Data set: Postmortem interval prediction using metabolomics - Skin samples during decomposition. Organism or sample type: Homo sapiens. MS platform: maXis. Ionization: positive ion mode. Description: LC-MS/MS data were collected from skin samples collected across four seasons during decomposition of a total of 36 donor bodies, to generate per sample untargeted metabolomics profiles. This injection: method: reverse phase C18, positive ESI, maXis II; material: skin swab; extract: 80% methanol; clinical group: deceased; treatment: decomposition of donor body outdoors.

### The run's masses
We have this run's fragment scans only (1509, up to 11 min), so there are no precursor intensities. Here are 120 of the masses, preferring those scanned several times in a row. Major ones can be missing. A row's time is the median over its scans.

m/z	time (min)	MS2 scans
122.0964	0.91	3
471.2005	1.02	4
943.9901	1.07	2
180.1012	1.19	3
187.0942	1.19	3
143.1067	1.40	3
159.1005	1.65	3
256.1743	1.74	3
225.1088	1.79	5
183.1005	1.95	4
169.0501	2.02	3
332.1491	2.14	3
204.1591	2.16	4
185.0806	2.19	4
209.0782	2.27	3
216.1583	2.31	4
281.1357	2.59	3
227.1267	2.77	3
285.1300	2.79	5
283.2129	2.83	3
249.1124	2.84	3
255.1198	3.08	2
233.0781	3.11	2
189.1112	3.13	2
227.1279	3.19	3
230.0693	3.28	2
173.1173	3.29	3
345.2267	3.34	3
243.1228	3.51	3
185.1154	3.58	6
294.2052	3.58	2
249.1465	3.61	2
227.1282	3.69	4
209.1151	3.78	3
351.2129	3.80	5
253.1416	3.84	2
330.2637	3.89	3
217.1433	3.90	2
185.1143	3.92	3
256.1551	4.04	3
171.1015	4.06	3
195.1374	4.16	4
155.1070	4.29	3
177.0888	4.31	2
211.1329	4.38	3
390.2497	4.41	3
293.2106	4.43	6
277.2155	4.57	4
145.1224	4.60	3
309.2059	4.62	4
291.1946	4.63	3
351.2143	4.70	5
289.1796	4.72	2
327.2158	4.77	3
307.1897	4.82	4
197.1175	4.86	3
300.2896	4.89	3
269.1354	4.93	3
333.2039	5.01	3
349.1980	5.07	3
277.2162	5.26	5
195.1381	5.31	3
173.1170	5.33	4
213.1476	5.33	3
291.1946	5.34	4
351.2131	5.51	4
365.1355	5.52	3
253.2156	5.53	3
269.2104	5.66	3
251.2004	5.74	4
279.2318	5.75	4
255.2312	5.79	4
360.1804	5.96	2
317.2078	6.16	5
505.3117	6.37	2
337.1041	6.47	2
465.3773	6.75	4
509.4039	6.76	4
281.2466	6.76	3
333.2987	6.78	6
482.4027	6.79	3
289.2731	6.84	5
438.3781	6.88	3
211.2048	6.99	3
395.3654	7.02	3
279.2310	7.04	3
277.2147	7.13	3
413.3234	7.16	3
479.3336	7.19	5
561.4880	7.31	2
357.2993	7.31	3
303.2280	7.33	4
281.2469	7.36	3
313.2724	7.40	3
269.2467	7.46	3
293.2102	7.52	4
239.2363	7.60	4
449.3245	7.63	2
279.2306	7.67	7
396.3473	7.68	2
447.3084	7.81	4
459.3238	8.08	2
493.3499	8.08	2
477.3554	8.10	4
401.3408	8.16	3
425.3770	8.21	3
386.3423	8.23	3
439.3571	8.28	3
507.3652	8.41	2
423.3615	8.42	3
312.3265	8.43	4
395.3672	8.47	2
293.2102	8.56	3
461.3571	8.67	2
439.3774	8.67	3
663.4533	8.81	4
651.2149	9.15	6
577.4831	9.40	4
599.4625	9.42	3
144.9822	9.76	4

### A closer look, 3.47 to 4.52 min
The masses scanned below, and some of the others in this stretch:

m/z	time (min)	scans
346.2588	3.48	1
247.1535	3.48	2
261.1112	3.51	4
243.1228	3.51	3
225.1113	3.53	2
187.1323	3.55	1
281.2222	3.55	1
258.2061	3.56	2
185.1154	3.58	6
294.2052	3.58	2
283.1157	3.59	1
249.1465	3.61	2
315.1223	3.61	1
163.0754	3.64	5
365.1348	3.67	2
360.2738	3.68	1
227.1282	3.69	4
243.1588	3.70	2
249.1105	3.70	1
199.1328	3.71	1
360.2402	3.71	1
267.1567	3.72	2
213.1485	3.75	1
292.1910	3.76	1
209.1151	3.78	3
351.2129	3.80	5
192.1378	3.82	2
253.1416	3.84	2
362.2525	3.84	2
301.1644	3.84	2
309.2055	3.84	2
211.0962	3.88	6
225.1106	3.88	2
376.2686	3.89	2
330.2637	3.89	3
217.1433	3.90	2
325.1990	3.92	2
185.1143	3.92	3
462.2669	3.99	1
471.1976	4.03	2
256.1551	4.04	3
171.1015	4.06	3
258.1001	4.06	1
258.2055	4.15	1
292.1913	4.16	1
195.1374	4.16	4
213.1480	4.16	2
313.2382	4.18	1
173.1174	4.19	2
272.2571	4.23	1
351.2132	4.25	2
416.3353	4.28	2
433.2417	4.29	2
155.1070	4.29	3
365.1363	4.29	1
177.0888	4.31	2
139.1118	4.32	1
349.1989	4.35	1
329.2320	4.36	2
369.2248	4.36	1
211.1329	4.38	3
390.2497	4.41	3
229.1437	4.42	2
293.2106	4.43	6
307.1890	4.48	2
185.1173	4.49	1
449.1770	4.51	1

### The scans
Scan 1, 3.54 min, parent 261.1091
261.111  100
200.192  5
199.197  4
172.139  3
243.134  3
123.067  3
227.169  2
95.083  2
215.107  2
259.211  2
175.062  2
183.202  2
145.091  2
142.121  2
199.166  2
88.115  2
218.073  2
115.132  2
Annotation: Best ion formula, uncertain: C13H18NaO4+. This ion alone may not settle the call.

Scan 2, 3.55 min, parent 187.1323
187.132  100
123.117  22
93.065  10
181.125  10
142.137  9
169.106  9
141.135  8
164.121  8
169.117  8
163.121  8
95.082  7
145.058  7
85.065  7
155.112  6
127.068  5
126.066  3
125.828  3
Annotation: Best ion formula, uncertain: C10H19O3+.

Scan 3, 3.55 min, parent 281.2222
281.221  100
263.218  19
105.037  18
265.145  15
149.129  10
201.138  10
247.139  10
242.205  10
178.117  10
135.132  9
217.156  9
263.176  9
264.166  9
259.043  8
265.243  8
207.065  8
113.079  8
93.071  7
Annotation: Best ion formula, uncertain: C16H29N2O2+. A better scan would help confirm this.

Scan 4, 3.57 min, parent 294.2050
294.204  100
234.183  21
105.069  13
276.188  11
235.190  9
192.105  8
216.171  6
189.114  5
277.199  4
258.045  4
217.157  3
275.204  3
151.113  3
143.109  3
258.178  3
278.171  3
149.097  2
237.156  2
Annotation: Best ion formula, uncertain: C17H28NO3+. A better scan would help confirm this.
Assigned peaks:
294.204 = C17H28NO3+ (precursor)
234.183 = C15H24NO+ (loss of C2H4O2)
217.157 = C15H21O+ (loss of C2H7NO2)
151.113 = C10H15O+ (loss of C7H13NO2)
149.097 = C10H13O+ (loss of C7H15NO2)
105.069 = C8H9+ (loss of C9H19NO3)

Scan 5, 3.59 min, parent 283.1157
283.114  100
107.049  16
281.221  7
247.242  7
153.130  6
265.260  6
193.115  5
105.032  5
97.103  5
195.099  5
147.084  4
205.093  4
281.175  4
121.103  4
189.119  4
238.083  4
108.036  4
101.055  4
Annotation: Best ion formula, uncertain: C12H20NaO6+. This ion alone may not settle the call.

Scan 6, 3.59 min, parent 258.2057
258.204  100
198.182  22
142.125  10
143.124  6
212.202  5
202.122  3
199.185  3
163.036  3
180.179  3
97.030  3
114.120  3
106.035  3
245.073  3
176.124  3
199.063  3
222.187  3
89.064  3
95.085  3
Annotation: Best ion formula, uncertain: C14H28NO3+.

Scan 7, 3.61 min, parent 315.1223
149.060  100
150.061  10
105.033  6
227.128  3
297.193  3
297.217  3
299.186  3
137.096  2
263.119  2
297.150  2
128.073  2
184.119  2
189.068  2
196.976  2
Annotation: [M+H]+ of C18H18O5, probably Diethylene glycol dibenzoate, O=C(OCCOCCOC(=O)c1ccccc1)c1ccccc1. A better scan would help confirm this.
Structure candidates for C18H18O5 [M+H]+, most likely first:
Diethylene glycol dibenzoate, O=C(OCCOCCOC(=O)c1ccccc1)c1ccccc1: 0.86
not listed: 0.14
Assigned peaks:
149.060 = C9H9O2+ (piece *CCOC(=O)c1ccccc1)
105.033 = C7H5O+ benzoyl

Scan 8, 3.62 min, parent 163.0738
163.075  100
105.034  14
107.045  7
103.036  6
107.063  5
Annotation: Best ion formula, uncertain: C10H11O2+. A better scan would help confirm this.

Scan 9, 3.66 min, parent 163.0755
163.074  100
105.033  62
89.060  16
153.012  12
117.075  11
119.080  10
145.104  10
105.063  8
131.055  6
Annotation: Best ion formula, uncertain: C10H11O2+.

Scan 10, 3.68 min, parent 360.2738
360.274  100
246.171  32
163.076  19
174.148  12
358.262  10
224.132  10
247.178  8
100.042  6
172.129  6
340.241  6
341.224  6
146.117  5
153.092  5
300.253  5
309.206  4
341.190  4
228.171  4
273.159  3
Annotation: Precursor loses C2H4O2 to 300.253. Formula candidates: C19H38NO5+ 0.27. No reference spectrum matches.

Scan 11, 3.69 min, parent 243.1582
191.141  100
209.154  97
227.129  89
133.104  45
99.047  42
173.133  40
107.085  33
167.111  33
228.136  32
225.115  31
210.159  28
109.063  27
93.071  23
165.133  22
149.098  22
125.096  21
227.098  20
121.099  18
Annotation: Best ion formula, uncertain: C13H23O4+.

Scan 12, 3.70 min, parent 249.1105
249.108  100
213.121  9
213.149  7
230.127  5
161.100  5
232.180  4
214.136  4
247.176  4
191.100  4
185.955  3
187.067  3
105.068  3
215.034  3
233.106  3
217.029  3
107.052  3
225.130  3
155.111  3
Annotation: Composition C12H18NaO4+; not identified further. This ion alone may not settle the call.

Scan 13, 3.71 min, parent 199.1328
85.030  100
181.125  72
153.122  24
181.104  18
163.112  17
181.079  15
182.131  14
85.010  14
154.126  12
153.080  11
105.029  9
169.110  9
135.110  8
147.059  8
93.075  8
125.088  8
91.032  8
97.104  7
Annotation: Composition C11H19O3+; not identified further. A better scan would help confirm this.

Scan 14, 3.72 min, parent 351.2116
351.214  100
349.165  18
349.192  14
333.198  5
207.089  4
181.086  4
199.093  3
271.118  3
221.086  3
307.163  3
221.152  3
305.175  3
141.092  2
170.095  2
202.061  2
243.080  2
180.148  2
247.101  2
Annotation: Best ion formula, uncertain: C18H32NaO5+. A better scan would help confirm this.

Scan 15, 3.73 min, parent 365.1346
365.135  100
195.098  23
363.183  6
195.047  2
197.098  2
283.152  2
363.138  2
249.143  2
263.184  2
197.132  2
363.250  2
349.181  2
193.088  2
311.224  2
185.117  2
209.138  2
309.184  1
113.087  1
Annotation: Tentatively Di(propylene glycol) dibenzoate, CC(COCC(C)OC(=O)c1ccccc1)OC(=O)c1ccccc1 (C20H22O5, [M+Na]+). This ion alone may not settle the call.
Assigned peaks:
365.135 = C20H22NaO5+ (precursor)
197.098 = C14H13O+ (loss of C6H9NaO4)
195.098 = C9H16NaO3+ (loss of C11H6O2)
193.088 = C11H13O3+ (loss of C9H9NaO2)

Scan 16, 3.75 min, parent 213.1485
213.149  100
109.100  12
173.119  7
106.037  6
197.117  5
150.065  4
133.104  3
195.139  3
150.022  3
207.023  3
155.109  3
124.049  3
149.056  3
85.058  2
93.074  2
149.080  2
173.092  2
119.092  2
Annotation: Best ion formula, uncertain: C12H21O3+.

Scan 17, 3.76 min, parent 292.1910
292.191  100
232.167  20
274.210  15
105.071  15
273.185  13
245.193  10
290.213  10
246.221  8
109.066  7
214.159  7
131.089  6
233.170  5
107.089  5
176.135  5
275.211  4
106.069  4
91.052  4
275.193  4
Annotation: Best ion formula, uncertain: C17H26NO3+.

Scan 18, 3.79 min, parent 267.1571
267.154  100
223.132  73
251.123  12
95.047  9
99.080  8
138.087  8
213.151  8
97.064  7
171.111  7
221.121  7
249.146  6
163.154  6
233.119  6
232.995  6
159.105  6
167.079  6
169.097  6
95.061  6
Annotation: Small ions: 163.154 C6H19N4O+. Formula candidates: C11H19N6O2+ 0.28. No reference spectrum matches.

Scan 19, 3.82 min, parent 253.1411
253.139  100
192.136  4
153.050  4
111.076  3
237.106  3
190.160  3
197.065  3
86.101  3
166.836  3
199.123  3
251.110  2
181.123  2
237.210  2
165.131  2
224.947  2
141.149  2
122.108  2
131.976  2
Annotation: Best ion formula, uncertain: C12H22NaO4+. This ion alone may not settle the call.

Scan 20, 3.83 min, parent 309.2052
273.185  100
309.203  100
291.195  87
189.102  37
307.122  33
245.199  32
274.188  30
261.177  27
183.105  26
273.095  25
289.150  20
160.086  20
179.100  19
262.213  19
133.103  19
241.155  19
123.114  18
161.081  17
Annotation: Best ion formula, uncertain: C18H29O4+.

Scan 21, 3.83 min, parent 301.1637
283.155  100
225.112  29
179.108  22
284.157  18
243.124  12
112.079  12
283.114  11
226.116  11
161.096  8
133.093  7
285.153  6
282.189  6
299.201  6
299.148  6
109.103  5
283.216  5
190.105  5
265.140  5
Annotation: Best ion formula, uncertain: C15H25O6+.
Assigned peaks:
283.155 = C15H23O5+ (loss of H2O)
243.124 = C12H19O5+ (loss of C3H6O)
225.112 = C12H17O4+ (loss of C3H8O2)
179.108 = C11H15O2+ (loss of C4H10O4)
161.096 = C11H13O+
109.103 = C8H13+ (loss of C7H12O6)

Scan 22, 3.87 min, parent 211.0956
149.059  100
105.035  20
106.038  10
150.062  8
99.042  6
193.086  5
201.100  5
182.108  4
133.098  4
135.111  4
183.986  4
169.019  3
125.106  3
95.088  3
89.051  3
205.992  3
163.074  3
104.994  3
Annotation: [M+H]+ of C11H14O4, probably 2-(2-Hydroxyethoxy)ethyl benzoate, O=C(OCCOCCO)c1ccccc1. A better scan would help confirm this.
Structure candidates for C11H14O4 [M+H]+, most likely first:
2-(2-Hydroxyethoxy)ethyl benzoate, O=C(OCCOCCO)c1ccccc1: 0.76
not listed: 0.24
Assigned peaks:
193.086 = C11H13O3+ (loss of H2O)
149.059 = C9H9O2+ (piece *CCOC(=O)c1ccccc1)
105.035 = C7H5O+ benzoyl

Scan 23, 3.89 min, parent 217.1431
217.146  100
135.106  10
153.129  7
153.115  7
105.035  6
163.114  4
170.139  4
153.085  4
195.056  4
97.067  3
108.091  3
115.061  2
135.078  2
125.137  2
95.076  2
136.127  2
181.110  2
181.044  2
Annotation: Composition C11H21O4+; not identified further. A better scan would help confirm this.

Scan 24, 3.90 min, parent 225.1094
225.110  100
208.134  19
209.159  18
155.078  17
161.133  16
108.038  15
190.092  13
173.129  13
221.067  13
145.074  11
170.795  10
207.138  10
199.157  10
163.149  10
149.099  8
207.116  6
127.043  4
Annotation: Composition C10H18NaO4+; not identified further. This ion alone may not settle the call.

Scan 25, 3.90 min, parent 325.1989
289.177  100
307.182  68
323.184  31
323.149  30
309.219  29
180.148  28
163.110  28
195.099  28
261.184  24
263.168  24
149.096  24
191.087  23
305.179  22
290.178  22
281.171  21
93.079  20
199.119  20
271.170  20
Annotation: Best ion formula, uncertain: C18H29O5+. A better scan would help confirm this. Some main peaks are unassigned, so the spectrum may be mixed.

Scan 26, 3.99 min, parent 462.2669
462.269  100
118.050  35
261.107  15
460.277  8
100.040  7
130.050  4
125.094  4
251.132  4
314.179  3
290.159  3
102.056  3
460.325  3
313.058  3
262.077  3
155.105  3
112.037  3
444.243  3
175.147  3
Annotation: Small ions: 102.056 C4H8NO2+, 100.040 C4H6NO2+. No confident formula. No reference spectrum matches.

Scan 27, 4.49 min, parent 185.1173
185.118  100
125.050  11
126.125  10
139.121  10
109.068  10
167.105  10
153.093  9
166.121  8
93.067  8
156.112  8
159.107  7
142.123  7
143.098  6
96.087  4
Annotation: Best ion formula, uncertain: C10H17O3+. A better scan would help confirm this.

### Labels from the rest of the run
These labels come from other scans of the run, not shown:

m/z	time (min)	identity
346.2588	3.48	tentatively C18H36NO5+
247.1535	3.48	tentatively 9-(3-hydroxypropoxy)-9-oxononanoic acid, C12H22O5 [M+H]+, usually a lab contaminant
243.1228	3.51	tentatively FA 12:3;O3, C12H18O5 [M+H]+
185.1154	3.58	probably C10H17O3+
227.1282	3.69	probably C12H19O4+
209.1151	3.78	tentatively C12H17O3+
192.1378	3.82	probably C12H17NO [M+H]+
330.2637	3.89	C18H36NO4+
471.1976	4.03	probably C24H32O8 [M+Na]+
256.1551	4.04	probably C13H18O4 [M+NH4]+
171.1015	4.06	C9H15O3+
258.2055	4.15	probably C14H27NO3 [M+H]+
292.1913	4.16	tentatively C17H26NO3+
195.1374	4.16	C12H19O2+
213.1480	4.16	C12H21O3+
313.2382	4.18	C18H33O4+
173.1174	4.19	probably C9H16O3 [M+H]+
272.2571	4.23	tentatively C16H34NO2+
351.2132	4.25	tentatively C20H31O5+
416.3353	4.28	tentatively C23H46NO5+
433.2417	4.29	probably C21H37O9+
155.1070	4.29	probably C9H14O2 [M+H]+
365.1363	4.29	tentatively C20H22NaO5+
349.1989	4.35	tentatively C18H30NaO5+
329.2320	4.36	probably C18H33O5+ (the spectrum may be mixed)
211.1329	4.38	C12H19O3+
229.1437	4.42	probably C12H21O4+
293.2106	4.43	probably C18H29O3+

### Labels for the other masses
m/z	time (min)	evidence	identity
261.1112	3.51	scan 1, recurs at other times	tentatively C13H18NaO4+ (perhaps background, or a peak's tail)
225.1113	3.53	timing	probably [M+H-H2O]+ of the molecule that gives 243.1228 (tentatively FA 12:3;O3)
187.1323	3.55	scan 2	tentatively C10H19O3+
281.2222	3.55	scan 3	tentatively C16H29N2O2+
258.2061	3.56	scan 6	tentatively C14H28NO3+
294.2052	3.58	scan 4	tentatively C17H28NO3+
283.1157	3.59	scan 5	tentatively C12H20NaO6+
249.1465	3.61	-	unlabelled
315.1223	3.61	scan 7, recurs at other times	likely Diethylene glycol dibenzoate, C18H18O5 [M+H]+, usually a lab contaminant (perhaps background, or a peak's tail)
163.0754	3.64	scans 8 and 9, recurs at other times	tentatively C10H11O2+ (perhaps background, or a peak's tail)
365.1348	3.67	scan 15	tentatively Di(propylene glycol) dibenzoate, C20H22O5 [M+Na]+, usually a lab contaminant
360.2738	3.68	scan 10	unlabelled
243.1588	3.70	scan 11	tentatively C13H23O4+
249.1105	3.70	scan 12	probably C12H18NaO4+
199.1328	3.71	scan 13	probably C11H19O3+
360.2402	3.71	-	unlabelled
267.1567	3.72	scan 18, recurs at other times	unlabelled (perhaps background, or a peak's tail)
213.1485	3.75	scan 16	tentatively C12H21O3+
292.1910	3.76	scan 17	tentatively C17H26NO3+
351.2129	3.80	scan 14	tentatively C18H32NaO5+
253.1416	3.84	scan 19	tentatively C12H22NaO4+
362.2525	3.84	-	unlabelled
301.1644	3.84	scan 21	tentatively C15H25O6+
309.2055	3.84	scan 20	tentatively C18H29O4+
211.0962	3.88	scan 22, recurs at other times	likely 2-(2-Hydroxyethoxy)ethyl benzoate, C11H14O4 [M+H]+, usually a lab contaminant (perhaps background, or a peak's tail)
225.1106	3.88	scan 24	probably C10H18NaO4+
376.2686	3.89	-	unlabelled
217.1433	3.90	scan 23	probably C11H21O4+
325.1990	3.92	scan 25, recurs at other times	tentatively C18H29O5+ (the spectrum may be mixed) (perhaps background, or a peak's tail)
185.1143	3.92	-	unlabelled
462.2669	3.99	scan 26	unlabelled
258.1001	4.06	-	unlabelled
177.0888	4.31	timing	probably [M+Na]+ of the molecule that gives 155.1070 (C9H14O2)
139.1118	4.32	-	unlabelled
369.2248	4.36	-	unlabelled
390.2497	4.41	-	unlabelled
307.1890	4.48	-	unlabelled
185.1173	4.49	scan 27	tentatively C10H17O3+
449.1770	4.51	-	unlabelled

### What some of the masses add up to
- At 3.51 min, 2 masses probably come from one molecule, tentatively FA 12:3;O3 (C12H18O5): 243.1228 [M+H]+ and 225.1113 [M+H-H2O]+.
- At 4.29 min, 2 masses probably come from one molecule, C9H14O2: 155.1070 [M+H]+ and 177.0888 [M+Na]+.